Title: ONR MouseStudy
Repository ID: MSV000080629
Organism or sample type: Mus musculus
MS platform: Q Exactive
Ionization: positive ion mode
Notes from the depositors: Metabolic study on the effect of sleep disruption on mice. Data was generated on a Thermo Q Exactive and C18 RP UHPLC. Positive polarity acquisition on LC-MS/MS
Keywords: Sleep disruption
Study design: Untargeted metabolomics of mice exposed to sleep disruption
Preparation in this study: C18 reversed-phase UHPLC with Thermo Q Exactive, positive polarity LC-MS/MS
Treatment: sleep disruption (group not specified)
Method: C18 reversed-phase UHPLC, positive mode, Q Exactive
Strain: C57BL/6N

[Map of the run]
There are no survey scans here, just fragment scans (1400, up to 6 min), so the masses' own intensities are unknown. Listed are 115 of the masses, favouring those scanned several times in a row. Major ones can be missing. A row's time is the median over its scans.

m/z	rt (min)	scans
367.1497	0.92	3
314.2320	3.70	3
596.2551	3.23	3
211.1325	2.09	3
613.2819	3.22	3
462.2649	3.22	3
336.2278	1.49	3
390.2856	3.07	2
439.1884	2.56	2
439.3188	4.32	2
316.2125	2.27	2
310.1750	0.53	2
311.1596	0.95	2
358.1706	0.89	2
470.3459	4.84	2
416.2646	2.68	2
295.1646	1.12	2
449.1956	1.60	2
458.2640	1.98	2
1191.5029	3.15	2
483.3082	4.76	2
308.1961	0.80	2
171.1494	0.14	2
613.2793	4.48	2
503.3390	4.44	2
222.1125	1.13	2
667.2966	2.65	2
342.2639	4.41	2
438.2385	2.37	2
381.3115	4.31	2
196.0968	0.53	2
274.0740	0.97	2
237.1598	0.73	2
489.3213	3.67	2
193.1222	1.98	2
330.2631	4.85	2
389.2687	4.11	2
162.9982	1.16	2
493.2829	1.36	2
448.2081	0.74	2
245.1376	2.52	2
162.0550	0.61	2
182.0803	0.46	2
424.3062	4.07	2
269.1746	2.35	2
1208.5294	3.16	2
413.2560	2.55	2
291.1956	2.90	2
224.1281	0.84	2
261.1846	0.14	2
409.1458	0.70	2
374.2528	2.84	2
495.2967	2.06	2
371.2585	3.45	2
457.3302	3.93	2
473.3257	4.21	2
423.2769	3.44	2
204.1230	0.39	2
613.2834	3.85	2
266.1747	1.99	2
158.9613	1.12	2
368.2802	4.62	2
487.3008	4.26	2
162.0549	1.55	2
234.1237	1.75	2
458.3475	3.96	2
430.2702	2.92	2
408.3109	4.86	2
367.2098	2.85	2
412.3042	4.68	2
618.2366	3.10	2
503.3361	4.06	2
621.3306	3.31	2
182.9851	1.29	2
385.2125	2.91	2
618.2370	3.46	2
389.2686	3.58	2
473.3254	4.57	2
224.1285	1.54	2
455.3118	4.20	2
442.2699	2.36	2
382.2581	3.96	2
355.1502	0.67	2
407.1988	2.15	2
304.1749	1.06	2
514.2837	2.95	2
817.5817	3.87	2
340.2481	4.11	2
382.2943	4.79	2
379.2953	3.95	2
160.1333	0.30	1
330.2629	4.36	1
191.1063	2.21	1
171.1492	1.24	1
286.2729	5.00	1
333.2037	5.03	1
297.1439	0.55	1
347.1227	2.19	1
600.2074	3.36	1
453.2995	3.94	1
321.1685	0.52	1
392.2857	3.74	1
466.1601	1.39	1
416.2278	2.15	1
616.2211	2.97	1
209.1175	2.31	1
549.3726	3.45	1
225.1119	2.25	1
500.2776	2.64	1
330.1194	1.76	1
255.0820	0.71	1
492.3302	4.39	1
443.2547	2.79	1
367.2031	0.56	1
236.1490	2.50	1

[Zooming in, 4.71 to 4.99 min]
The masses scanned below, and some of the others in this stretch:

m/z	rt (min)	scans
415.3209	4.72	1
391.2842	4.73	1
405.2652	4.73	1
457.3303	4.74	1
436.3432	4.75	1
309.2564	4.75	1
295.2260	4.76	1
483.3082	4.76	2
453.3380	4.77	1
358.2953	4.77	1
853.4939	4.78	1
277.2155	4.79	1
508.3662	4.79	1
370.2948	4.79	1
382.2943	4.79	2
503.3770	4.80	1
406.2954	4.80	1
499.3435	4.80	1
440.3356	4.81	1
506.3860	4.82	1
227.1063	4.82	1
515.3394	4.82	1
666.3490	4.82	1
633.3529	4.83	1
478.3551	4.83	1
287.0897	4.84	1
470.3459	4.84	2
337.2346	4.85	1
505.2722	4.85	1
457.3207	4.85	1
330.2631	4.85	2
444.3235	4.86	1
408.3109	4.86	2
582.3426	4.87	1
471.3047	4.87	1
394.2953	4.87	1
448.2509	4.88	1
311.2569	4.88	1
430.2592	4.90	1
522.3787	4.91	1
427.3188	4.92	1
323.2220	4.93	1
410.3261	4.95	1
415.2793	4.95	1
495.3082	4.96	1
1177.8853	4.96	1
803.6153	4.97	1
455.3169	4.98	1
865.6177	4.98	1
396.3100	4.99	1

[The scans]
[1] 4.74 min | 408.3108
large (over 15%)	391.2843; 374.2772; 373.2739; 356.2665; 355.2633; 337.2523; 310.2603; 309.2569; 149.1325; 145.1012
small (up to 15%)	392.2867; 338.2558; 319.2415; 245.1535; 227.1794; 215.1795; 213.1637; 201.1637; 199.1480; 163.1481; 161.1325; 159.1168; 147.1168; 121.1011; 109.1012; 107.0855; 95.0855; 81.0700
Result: Level 3: C24H38O4 | [M+NH4]+ | 12-Ketolithocholic acid or isomer | CC12CCC(O)CC1CCC1C2CC(=O)C2(C)C(C(C)CCC(=O)O)CCC12.
Peaks:
  m/z 81.0700 C6H9+
  m/z 95.0855 C7H11+
  m/z 107.0855 C8H11+
  m/z 109.1012 C8H13+
  m/z 145.1012 C11H13+
  m/z 147.1168 C11H15+
  m/z 149.1325 C11H17+
  m/z 159.1168 C12H15+
  m/z 161.1325 C12H17+
  m/z 163.1481 C12H19+
  m/z 199.1480 C15H19+
  m/z 201.1637 C15H21+
  m/z 213.1637 C16H21+
  m/z 215.1795 C16H23+
  m/z 309.2569 C23H33+
  m/z 337.2523 C24H33O+
  m/z 355.2633 C24H35O2+ (loss of 2 H2O + NH3)
  m/z 373.2739 C24H37O3+ (loss of H2O + NH3)
  m/z 391.2843 C24H39O4+ (loss of NH3)

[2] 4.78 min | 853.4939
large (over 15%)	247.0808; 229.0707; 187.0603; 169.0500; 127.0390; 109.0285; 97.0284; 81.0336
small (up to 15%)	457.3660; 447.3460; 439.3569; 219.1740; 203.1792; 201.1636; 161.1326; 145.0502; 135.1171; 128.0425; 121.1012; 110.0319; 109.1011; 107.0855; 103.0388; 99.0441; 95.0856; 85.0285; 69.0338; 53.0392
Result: C45H73O15+; most likely C45H72O15 as [M+H]+. No structure assigned.
Peaks:
  m/z 53.0392 C4H5+
  m/z 69.0338 C4H5O+
  m/z 81.0336 C5H5O+
  m/z 85.0285 C4H5O2+
  m/z 95.0856 C7H11+
  m/z 97.0284 C5H5O2+
  m/z 99.0441 C5H7O2+
  m/z 103.0388 C4H7O3+
  m/z 109.0285 C6H5O2+
  m/z 127.0390 C6H7O3+
  m/z 135.1171 C10H15+
  m/z 145.0502 C6H9O4+
  m/z 161.1326 C12H17+
  m/z 169.0500 C8H9O4+
  m/z 187.0603 C8H11O5+
  m/z 201.1636 C15H21+
  m/z 229.0707 C10H13O6+
  m/z 247.0808 C10H15O7+
  m/z 439.3569 C30H47O2+
  m/z 447.3460 C28H47O4+
  m/z 457.3660 C30H49O3+

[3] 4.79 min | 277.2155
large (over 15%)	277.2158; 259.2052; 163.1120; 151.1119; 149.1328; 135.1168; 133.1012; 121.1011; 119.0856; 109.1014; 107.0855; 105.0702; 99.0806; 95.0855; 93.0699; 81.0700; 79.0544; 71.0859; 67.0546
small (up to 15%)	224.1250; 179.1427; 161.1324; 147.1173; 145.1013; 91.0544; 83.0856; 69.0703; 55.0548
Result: Ion formula C18H29O2+; adduct and structure open.
Peaks:
  m/z 55.0548 C4H7+
  m/z 67.0546 C5H7+
  m/z 69.0703 C5H9+
  m/z 71.0859 C5H11+
  m/z 79.0544 C6H7+
  m/z 81.0700 C6H9+
  m/z 83.0856 C6H11+
  m/z 91.0544 C7H7+
  m/z 93.0699 C7H9+
  m/z 95.0855 C7H11+
  m/z 99.0806 C6H11O+
  m/z 105.0702 C8H9+
  m/z 107.0855 C8H11+
  m/z 109.1014 C8H13+
  m/z 119.0856 C9H11+
  m/z 135.1168 C10H15+
  m/z 145.1013 C11H13+
  m/z 147.1173 C11H15+
  m/z 149.1328 C11H17+
  m/z 151.1119 C10H15O+
  m/z 161.1324 C12H17+
  m/z 163.1120 C11H15O+
  m/z 179.1427 C12H19O+ (loss of C6H10O)
  m/z 259.2052 C18H27O+ (loss of H2O)
  m/z 277.2158 precursor

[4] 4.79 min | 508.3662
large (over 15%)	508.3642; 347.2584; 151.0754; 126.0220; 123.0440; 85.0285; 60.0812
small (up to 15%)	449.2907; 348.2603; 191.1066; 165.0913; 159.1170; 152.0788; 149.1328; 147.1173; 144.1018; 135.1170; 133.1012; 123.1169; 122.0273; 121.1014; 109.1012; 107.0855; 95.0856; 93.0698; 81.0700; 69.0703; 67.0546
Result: C29H50NO6+; most likely C29H49NO6 as [M+H]+. No structure assigned.
Peaks:
  m/z 60.0812 C3H10N+
  m/z 67.0546 C5H7+
  m/z 69.0703 C5H9+
  m/z 81.0700 C6H9+
  m/z 85.0285 C4H5O2+
  m/z 93.0698 C7H9+
  m/z 95.0856 C7H11+
  m/z 107.0855 C8H11+
  m/z 109.1012 C8H13+
  m/z 123.0440 C7H7O2+
  m/z 123.1169 C9H15+
  m/z 135.1170 C10H15+
  m/z 144.1018 C7H14NO2+
  m/z 151.0754 C9H11O2+
  m/z 159.1170 C12H15+
  m/z 165.0913 C10H13O2+
  m/z 191.1066 C12H15O2+
  m/z 347.2584 C22H35O3+
  m/z 449.2907 C26H41O6+ (loss of C3H9N)
  m/z 508.3642 precursor
Ranked candidates for C29H49NO6 [M+H]+:
  C[N+](C)(C)CC(CC(=O)[O-])OC(=O)CCCCCCCCCCCCCCCc1cc(O)cc(O)c1 (in silico) (0.11)
  something else (0.89)

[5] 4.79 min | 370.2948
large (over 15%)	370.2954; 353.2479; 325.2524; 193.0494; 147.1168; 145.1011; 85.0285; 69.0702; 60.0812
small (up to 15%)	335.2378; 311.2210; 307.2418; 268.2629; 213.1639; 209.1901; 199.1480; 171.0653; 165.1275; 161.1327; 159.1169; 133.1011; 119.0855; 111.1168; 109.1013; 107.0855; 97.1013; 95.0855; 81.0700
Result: Level 3: CAR 14:1 | C21H39NO4 | [M+H]+.
Peaks:
  m/z 60.0812 C3H10N+
  m/z 69.0702 C5H9+
  m/z 81.0700 C6H9+
  m/z 85.0285 C4H5O2+
  m/z 95.0855 C7H11+
  m/z 97.1013 C7H13+
  m/z 107.0855 C8H11+
  m/z 109.1013 C8H13+
  m/z 111.1168 C8H15+
  m/z 119.0855 C9H11+
  m/z 145.1011 C11H13+
  m/z 147.1168 C11H15+
  m/z 159.1169 C12H15+
  m/z 161.1327 C12H17+
  m/z 165.1275 C11H17O+
  m/z 171.0653 C8H11O4+
  m/z 199.1480 C15H19+
  m/z 209.1901 C14H25O+
  m/z 268.2629 C17H34NO+
  m/z 311.2210 C18H31O4+ (loss of C3H9N)
  m/z 370.2954 precursor

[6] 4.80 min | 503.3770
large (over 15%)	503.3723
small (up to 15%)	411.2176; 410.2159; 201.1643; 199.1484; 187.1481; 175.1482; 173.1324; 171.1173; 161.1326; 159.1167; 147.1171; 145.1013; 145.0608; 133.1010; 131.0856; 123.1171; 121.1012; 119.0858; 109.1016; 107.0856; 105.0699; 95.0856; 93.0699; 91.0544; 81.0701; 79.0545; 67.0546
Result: By mass alone: 173.1324 C13H17+, 171.1173 C13H15+, 161.1326 C12H17+, 159.1167 C12H15+, 147.1171 C11H15+, 145.1013 C11H13+, 131.0856 C10H11+, 123.1171 C9H15+, 119.0858 C9H11+, 109.1016 C8H13+, 107.0856 C8H11+, 105.0699 C8H9+, 95.0856 C7H11+, 93.0699 C7H9+, 91.0544 C7H7+, 81.0701 C6H9+, 79.0545 C6H7+, 67.0546 C5H7+. Commonly read as 91.0544 (benzyl or tropylium), though other structures fit. No confident formula. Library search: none.

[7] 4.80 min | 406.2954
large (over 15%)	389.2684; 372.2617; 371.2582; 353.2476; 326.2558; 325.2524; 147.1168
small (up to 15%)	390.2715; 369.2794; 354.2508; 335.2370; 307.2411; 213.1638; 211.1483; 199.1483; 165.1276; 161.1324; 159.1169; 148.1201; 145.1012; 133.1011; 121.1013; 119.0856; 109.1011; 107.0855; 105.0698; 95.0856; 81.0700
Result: C24H40NO4+; most likely C24H36O4 as [M+NH4]+. No structure assigned. Class: Steroids and steroid derivatives.
Peaks:
  m/z 107.0855 C8H11+
  m/z 119.0856 C9H11+
  m/z 145.1012 C11H13+
  m/z 147.1168 C11H15+
  m/z 159.1169 C12H15+
  m/z 161.1324 C12H17+
  m/z 165.1276 C11H17O+
  m/z 199.1483 C15H19+
  m/z 211.1483 C16H19+
  m/z 213.1638 C16H21+
  m/z 307.2411 C23H31+
  m/z 325.2524 C23H33O+
  m/z 335.2370 C24H31O+
  m/z 353.2476 C24H33O2+ (loss of 2 H2O + NH3)
  m/z 371.2582 C24H35O3+ (loss of H2O + NH3)
  m/z 389.2684 C24H37O4+ (loss of NH3)
Ranked candidates for C24H36O4 [M+NH4]+:
  3,12-Diketocholanic acid, CC(CCC(=O)O)C1CCC2C3CCC4CC(=O)CCC4(C)C3CC(=O)C12C (0.45)
  3,7-Diketocholanic acid, CC(CCC(=O)O)C1CCC2C3C(=O)CC4CC(=O)CCC4(C)C3CCC12C (0.07)
  something else (0.48)

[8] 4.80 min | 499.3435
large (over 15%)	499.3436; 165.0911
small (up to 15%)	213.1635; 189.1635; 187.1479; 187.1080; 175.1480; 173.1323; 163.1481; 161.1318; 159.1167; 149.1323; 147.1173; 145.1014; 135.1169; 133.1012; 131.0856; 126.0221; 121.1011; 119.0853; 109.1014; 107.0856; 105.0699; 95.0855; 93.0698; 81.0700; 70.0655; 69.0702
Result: By mass alone: 173.1323 C13H17+, 163.1481 C12H19+, 159.1167 C12H15+, 149.1323 C11H17+, 147.1173 C11H15+, 145.1014 C11H13+, 135.1169 C10H15+, 131.0856 C10H11+, 119.0853 C9H11+, 109.1014 C8H13+, 107.0856 C8H11+, 105.0699 C8H9+, 95.0855 C7H11+, 93.0698 C7H9+, 81.0700 C6H9+, 70.0655 C4H8N+, 69.0702 C5H9+. Commonly read as 70.0655 (proline immonium), though other structures fit. No confident formula. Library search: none.

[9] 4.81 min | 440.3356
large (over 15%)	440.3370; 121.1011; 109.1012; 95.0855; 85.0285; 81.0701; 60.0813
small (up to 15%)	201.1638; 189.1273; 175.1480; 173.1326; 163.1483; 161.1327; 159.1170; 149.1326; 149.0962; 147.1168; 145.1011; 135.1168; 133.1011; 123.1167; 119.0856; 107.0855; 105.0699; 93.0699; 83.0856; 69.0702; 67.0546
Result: acylcarnitine; CAR 18:2;O; C25H45NO5; [M+H]+. The places of the oxygens and of any double bond are not determined.
Peaks:
  m/z 60.0813 C3H10N+
  m/z 67.0546 C5H7+
  m/z 69.0702 C5H9+
  m/z 81.0701 C6H9+
  m/z 83.0856 C6H11+
  m/z 85.0285 C4H5O2+
  m/z 93.0699 C7H9+
  m/z 95.0855 C7H11+
  m/z 105.0699 C8H9+
  m/z 107.0855 C8H11+
  m/z 109.1012 C8H13+
  m/z 119.0856 C9H11+
  m/z 123.1167 C9H15+
  m/z 135.1168 C10H15+
  m/z 145.1011 C11H13+
  m/z 147.1168 C11H15+
  m/z 149.0962 C10H13O+
  m/z 149.1326 C11H17+
  m/z 159.1170 C12H15+
  m/z 161.1327 C12H17+
  m/z 163.1483 C12H19+
  m/z 173.1326 C13H17+
  m/z 175.1480 C13H19+
  m/z 189.1273 C13H17O+
  m/z 201.1638 C15H21+
  m/z 440.3370 precursor

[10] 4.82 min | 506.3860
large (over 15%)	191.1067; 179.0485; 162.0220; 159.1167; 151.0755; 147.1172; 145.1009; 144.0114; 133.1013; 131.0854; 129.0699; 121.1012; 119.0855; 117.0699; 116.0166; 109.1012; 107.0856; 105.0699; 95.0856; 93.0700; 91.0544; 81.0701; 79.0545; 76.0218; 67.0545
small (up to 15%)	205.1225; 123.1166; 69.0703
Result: Best ion formula, uncertain: C30H52NO5+. This scan alone may not settle the call.
Peaks:
  m/z 67.0545 C5H7+
  m/z 69.0703 C5H9+
  m/z 79.0545 C6H7+
  m/z 81.0701 C6H9+
  m/z 91.0544 C7H7+
  m/z 93.0700 C7H9+
  m/z 95.0856 C7H11+
  m/z 105.0699 C8H9+
  m/z 107.0856 C8H11+
  m/z 109.1012 C8H13+
  m/z 117.0699 C9H9+
  m/z 119.0855 C9H11+
  m/z 123.1166 C9H15+
  m/z 129.0699 C10H9+
  m/z 131.0854 C10H11+
  m/z 145.1009 C11H13+
  m/z 147.1172 C11H15+
  m/z 151.0755 C9H11O2+
  m/z 159.1167 C12H15+
  m/z 179.0485 C13H7O+
  m/z 191.1067 C12H15O2+
  m/z 205.1225 C13H17O2+

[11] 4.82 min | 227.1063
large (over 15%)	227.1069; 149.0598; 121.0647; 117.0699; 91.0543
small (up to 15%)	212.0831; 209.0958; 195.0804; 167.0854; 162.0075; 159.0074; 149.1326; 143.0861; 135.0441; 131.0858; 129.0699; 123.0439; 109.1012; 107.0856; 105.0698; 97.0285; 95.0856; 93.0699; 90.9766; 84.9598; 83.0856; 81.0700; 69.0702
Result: Ion formula C15H15O2+; adduct and structure open.
Peaks:
  m/z 69.0702 C5H9+
  m/z 81.0700 C6H9+
  m/z 91.0543 C7H7+
  m/z 93.0699 C7H9+
  m/z 95.0856 C7H11+
  m/z 97.0285 C5H5O2+
  m/z 105.0698 C8H9+
  m/z 107.0856 C8H11+
  m/z 117.0699 C9H9+
  m/z 121.0647 C8H9O+
  m/z 123.0439 C7H7O2+
  m/z 129.0699 C10H9+ (loss of C5H6O2)
  m/z 131.0858 C10H11+ (loss of C5H4O2)
  m/z 135.0441 C8H7O2+ (loss of C7H8)
  m/z 143.0861 C11H11+ (loss of C4H4O2)
  m/z 149.0598 C9H9O2+ (loss of C6H6)
  m/z 167.0854 C13H11+ (loss of C2H4O2)
  m/z 195.0804 C14H11O+ (loss of CH4O)
  m/z 209.0958 C15H13O+ (loss of H2O)
  m/z 212.0831 C14H12O2+•
  m/z 227.1069 precursor

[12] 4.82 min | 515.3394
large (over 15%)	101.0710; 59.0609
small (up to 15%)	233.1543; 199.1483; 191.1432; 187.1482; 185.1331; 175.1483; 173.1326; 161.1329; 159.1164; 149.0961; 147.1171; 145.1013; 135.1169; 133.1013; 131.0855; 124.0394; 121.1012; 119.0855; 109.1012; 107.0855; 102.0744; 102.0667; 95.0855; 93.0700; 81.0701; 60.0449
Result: Ion formula C31H47O6+; adduct and structure open. This scan alone may not settle the call. Some main peaks are unassigned, so the spectrum may be mixed.

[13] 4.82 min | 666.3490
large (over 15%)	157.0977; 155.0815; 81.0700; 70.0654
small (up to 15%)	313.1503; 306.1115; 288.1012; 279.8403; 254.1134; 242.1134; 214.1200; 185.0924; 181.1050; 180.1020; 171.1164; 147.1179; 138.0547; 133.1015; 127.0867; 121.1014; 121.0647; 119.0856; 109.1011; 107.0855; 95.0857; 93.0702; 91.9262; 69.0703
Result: Best ion formula, uncertain: C32H52N5O8S+.
Peaks:
  m/z 69.0703 C5H9+
  m/z 70.0654 C4H8N+
  m/z 81.0700 C6H9+
  m/z 93.0702 C7H9+
  m/z 95.0857 C7H11+
  m/z 107.0855 C8H11+
  m/z 109.1011 C8H13+
  m/z 119.0856 C9H11+
  m/z 127.0867 C6H11N2O+
  m/z 138.0547 C7H8NO2+
  m/z 155.0815 C7H11N2O2+
  m/z 157.0977 C7H13N2O2+
  m/z 180.1020 C10H14NO2+
  m/z 185.0924 C8H13N2O3+
  m/z 242.1134 C10H16N3O4+
  m/z 254.1134 C11H16N3O4+

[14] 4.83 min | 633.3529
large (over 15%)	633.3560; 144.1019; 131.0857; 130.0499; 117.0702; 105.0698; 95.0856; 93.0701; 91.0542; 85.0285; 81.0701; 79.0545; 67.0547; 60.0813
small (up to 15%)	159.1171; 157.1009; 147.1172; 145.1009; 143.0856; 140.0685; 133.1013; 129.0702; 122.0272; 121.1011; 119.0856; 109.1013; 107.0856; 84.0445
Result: By mass alone: 157.1009 C12H13+, 147.1172 C11H15+, 145.1009 C11H13+, 131.0857 C10H11+, 130.0499 C5H8NO3+, 129.0702 C10H9+, 119.0856 C9H11+, 117.0702 C9H9+, 109.1013 C8H13+, 107.0856 C8H11+, 105.0698 C8H9+, 95.0856 C7H11+, 93.0701 C7H9+, 91.0542 C7H7+, 85.0285 C4H5O2+, 84.0445 C4H6NO+, 81.0701 C6H9+, 79.0545 C6H7+, 67.0547 C5H7+, 60.0813 C3H10N+. Commonly read as 91.0542 (benzyl or tropylium), 85.0285 (the acylcarnitine marker), though other structures fit. No confident formula. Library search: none.

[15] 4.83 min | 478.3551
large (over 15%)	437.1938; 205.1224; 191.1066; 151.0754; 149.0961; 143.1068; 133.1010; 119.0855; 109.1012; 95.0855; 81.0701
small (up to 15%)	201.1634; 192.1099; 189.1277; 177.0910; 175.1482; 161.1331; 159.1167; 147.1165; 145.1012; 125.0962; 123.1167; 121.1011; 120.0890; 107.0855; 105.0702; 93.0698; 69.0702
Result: C28H48NO5+; most likely C28H44O5 as [M+NH4]+. No structure assigned.
Peaks:
  m/z 69.0702 C5H9+
  m/z 81.0701 C6H9+
  m/z 93.0698 C7H9+
  m/z 95.0855 C7H11+
  m/z 105.0702 C8H9+
  m/z 107.0855 C8H11+
  m/z 109.1012 C8H13+
  m/z 119.0855 C9H11+
  m/z 123.1167 C9H15+
  m/z 125.0962 C8H13O+
  m/z 143.1068 C8H15O2+
  m/z 145.1012 C11H13+
  m/z 147.1165 C11H15+
  m/z 149.0961 C10H13O+
  m/z 151.0754 C9H11O2+
  m/z 159.1167 C12H15+
  m/z 161.1331 C12H17+
  m/z 175.1482 C13H19+
  m/z 177.0910 C11H13O2+
  m/z 189.1277 C13H17O+
  m/z 191.1066 C12H15O2+
  m/z 201.1634 C15H21+
  m/z 205.1224 C13H17O2+

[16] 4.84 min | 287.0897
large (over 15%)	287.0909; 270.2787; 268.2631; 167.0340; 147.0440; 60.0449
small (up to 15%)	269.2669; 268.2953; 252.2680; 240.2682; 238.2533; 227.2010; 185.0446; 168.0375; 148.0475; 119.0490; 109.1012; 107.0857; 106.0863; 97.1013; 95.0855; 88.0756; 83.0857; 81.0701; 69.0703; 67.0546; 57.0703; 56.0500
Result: Best ion formula, uncertain: C16H15O5+. Class: Flavonoids.
Peaks:
  m/z 57.0703 C4H9+
  m/z 67.0546 C5H7+
  m/z 69.0703 C5H9+
  m/z 81.0701 C6H9+
  m/z 107.0857 C8H11+
  m/z 119.0490 C8H7O+
  m/z 147.0440 C9H7O2+
  m/z 167.0340 C8H7O4+
  m/z 185.0446 C8H9O5+
  m/z 287.0909 precursor
Ranked candidates for C16H14O5 [M+H]+:
  Sakuranetin, COc1cc(O)c2c(c1)OC(c1ccc(O)cc1)CC2=O (0.07)
  COc1cc(O)cc2c1C(=O)CC(c1ccc(O)cc1)O2 (0.04)
  Poriol, Cc1c(O)cc2c(c1O)C(=O)CC(c1ccc(O)cc1)O2 (0.03)
  something else (0.86)

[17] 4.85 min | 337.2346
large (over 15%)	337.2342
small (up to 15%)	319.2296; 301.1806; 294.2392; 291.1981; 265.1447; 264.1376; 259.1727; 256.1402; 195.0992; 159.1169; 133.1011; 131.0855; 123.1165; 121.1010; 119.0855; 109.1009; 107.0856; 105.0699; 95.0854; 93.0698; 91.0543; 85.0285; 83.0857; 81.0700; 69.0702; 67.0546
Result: By mass alone: 131.0855 C10H11+, 123.1165 C9H15+, 119.0855 C9H11+, 109.1009 C8H13+, 107.0856 C8H11+, 105.0699 C8H9+, 95.0854 C7H11+, 93.0698 C7H9+, 91.0543 C7H7+, 85.0285 C4H5O2+, 83.0857 C6H11+, 81.0700 C6H9+, 69.0702 C5H9+, 67.0546 C5H7+. Commonly read as 91.0543 (benzyl or tropylium), though other structures fit. No confident formula. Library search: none.

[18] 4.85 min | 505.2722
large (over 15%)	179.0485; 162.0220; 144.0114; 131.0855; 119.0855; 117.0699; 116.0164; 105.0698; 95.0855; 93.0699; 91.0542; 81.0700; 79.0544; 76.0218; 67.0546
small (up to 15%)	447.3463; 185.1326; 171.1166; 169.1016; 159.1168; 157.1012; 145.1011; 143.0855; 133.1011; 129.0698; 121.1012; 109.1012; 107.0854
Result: Best ion formula, uncertain: C27H41N2O5S+.
Peaks:
  m/z 67.0546 C5H7+
  m/z 76.0218 C2H6NS+
  m/z 79.0544 C6H7+
  m/z 81.0700 C6H9+
  m/z 91.0542 C7H7+
  m/z 93.0699 C7H9+
  m/z 95.0855 C7H11+
  m/z 105.0698 C8H9+
  m/z 107.0854 C8H11+
  m/z 109.1012 C8H13+
  m/z 116.0164 C4H6NOS+
  m/z 117.0699 C9H9+
  m/z 119.0855 C9H11+
  m/z 129.0698 C10H9+
  m/z 131.0855 C10H11+
  m/z 143.0855 C11H11+
  m/z 144.0114 C5H6NO2S+
  m/z 145.1011 C11H13+
  m/z 157.1012 C12H13+
  m/z 159.1168 C12H15+
  m/z 162.0220 C5H8NO3S+
  m/z 169.1016 C13H13+
  m/z 171.1166 C13H15+
  m/z 185.1326 C14H17+

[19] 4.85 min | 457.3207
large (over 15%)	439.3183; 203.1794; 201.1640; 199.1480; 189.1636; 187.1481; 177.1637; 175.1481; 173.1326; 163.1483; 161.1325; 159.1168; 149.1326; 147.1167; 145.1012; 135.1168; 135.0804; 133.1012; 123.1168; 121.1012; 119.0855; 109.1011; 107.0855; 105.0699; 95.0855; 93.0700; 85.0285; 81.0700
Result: By mass alone: 173.1326 C13H17+, 163.1483 C12H19+, 161.1325 C12H17+, 159.1168 C12H15+, 149.1326 C11H17+, 147.1167 C11H15+, 145.1012 C11H13+, 135.1168 C10H15+, 123.1168 C9H15+, 119.0855 C9H11+, 109.1011 C8H13+, 107.0855 C8H11+, 105.0699 C8H9+, 95.0855 C7H11+, 93.0700 C7H9+, 85.0285 C4H5O2+, 81.0700 C6H9+. Ranked ion formulas (unconfirmed): C31H41N2O+ 0.35. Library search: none.

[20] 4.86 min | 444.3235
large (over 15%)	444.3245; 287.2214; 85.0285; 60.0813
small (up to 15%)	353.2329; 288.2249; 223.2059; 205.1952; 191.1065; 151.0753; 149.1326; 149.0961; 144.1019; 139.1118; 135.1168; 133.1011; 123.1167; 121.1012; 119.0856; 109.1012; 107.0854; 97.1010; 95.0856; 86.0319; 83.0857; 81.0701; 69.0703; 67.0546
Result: By mass alone: 135.1168 C10H15+, 109.1012 C8H13+, 95.0856 C7H11+, 85.0285 C4H5O2+, 81.0701 C6H9+, 60.0813 C3H10N+. Commonly read as 85.0285 (the acylcarnitine marker), though other structures fit. Ranked ion formulas (unconfirmed): C24H47NO4P+ 0.22. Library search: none.

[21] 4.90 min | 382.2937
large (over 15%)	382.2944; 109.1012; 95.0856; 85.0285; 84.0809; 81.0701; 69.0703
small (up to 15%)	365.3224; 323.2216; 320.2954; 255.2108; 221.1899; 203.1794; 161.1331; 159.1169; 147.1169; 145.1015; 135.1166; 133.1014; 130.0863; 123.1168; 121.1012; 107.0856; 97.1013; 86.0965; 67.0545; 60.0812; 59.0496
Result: CAR 15:2, C22H39NO4, [M+H]+; acylcarnitine by its class-specific fragments.
Peaks:
  m/z 59.0496 C3H7O+
  m/z 60.0812 C3H10N+
  m/z 67.0545 C5H7+
  m/z 69.0703 C5H9+
  m/z 81.0701 C6H9+
  m/z 84.0809 C5H10N+
  m/z 85.0285 C4H5O2+
  m/z 86.0965 C5H12N+
  m/z 95.0856 C7H11+
  m/z 97.1013 C7H13+
  m/z 107.0856 C8H11+
  m/z 109.1012 C8H13+
  m/z 123.1168 C9H15+
  m/z 130.0863 C6H12NO2+
  m/z 135.1166 C10H15+
  m/z 145.1015 C11H13+
  m/z 147.1169 C11H15+
  m/z 159.1169 C12H15+
  m/z 161.1331 C12H17+
  m/z 203.1794 C15H23+
  m/z 221.1899 C15H25O+
  m/z 255.2108 C19H27+
  m/z 320.2954 C21H38NO+ (loss of CH2O3)
  m/z 323.2216 C19H31O4+ (loss of C3H9N)
  m/z 382.2944 precursor

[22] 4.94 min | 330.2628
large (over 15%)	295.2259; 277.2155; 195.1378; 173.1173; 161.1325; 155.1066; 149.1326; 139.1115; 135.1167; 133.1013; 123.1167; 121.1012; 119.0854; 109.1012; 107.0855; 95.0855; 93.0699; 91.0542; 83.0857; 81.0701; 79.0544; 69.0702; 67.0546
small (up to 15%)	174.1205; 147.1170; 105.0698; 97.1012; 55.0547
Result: C18H36NO4+; most likely C18H32O4 as [M+NH4]+. No structure assigned.
Peaks:
  m/z 55.0547 C4H7+
  m/z 67.0546 C5H7+
  m/z 69.0702 C5H9+
  m/z 79.0544 C6H7+
  m/z 81.0701 C6H9+
  m/z 83.0857 C6H11+
  m/z 91.0542 C7H7+
  m/z 93.0699 C7H9+
  m/z 95.0855 C7H11+
  m/z 97.1012 C7H13+
  m/z 105.0698 C8H9+
  m/z 107.0855 C8H11+
  m/z 109.1012 C8H13+
  m/z 119.0854 C9H11+
  m/z 123.1167 C9H15+
  m/z 135.1167 C10H15+
  m/z 139.1115 C9H15O+
  m/z 147.1170 C11H15+
  m/z 149.1326 C11H17+
  m/z 155.1066 C9H15O2+
  m/z 161.1325 C12H17+
  m/z 173.1173 C9H17O3+
  m/z 277.2155 C18H29O2+ (loss of 2 H2O + NH3)
  m/z 295.2259 C18H31O3+ (loss of H2O + NH3)

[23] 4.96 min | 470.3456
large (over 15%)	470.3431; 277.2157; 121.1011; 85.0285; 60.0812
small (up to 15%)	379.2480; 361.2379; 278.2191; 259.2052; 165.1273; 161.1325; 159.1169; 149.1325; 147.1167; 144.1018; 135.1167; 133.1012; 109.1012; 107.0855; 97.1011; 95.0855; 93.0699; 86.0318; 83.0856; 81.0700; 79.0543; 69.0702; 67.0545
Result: Lipid: CAR 19:2;O2 (C26H47NO6, [M+H]+).
Peaks:
  m/z 60.0812 C3H10N+
  m/z 67.0545 C5H7+
  m/z 69.0702 C5H9+
  m/z 81.0700 C6H9+
  m/z 83.0856 C6H11+
  m/z 85.0285 C4H5O2+
  m/z 93.0699 C7H9+
  m/z 95.0855 C7H11+
  m/z 97.1011 C7H13+
  m/z 107.0855 C8H11+
  m/z 109.1012 C8H13+
  m/z 135.1167 C10H15+
  m/z 144.1018 C7H14NO2+
  m/z 147.1167 C11H15+
  m/z 149.1325 C11H17+
  m/z 277.2157 C18H29O2+
  m/z 470.3431 precursor

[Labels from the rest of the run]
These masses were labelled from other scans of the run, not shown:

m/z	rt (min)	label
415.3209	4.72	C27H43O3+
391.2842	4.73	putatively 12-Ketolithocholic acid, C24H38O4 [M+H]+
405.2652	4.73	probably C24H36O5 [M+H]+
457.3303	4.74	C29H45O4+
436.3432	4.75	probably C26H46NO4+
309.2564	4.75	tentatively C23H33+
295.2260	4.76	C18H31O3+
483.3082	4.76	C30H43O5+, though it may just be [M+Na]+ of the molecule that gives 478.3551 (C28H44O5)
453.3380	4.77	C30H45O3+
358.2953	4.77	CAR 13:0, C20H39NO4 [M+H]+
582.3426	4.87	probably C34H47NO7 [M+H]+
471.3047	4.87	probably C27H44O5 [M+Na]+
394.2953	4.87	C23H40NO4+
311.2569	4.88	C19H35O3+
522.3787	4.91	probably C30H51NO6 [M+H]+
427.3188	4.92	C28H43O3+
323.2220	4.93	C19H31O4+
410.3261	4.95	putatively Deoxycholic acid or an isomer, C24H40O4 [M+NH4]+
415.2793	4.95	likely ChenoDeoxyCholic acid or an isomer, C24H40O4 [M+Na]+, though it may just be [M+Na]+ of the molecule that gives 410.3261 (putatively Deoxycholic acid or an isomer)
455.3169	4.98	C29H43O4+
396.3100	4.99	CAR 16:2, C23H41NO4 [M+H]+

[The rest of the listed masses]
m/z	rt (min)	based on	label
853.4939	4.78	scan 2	probably C45H72O15 [M+H]+
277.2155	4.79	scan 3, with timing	probably [M+H-2H2O]+ of the molecule that gives 330.2631 (C18H32O4)
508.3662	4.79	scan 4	probably C29H49NO6 [M+H]+
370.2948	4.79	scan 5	CAR 14:1, C21H39NO4 [M+H]+
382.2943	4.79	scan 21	CAR 15:2, C22H39NO4 [M+H]+
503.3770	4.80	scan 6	no label
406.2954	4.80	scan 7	probably C24H36O4 [M+NH4]+
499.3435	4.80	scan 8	no label
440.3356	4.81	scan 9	CAR 18:2;O, C25H45NO5 [M+H]+
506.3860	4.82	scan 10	tentatively C30H52NO5+
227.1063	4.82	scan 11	C15H15O2+
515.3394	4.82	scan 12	probably C31H47O6+ (the spectrum may be mixed)
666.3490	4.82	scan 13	tentatively C32H52N5O8S+
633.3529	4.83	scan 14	no label
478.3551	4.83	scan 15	probably C28H44O5 [M+NH4]+
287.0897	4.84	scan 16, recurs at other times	tentatively C16H15O5+ (perhaps background, or a peak's tail)
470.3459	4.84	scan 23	CAR 19:2;O2, C26H47NO6 [M+H]+
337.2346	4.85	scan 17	no label
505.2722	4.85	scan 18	tentatively C27H41N2O5S+
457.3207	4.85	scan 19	no label
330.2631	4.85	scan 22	probably C18H32O4 [M+NH4]+
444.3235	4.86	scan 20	no label
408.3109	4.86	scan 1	tentatively 12-Ketolithocholic acid or an isomer, C24H38O4 [M+NH4]+
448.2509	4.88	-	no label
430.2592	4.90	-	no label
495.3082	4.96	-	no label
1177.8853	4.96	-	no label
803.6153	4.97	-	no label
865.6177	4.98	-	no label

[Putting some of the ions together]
- At 4.85 min, 2 masses probably come from one molecule, C18H32O4: 330.2631 [M+NH4]+ and 277.2155 [M+H-2H2O]+.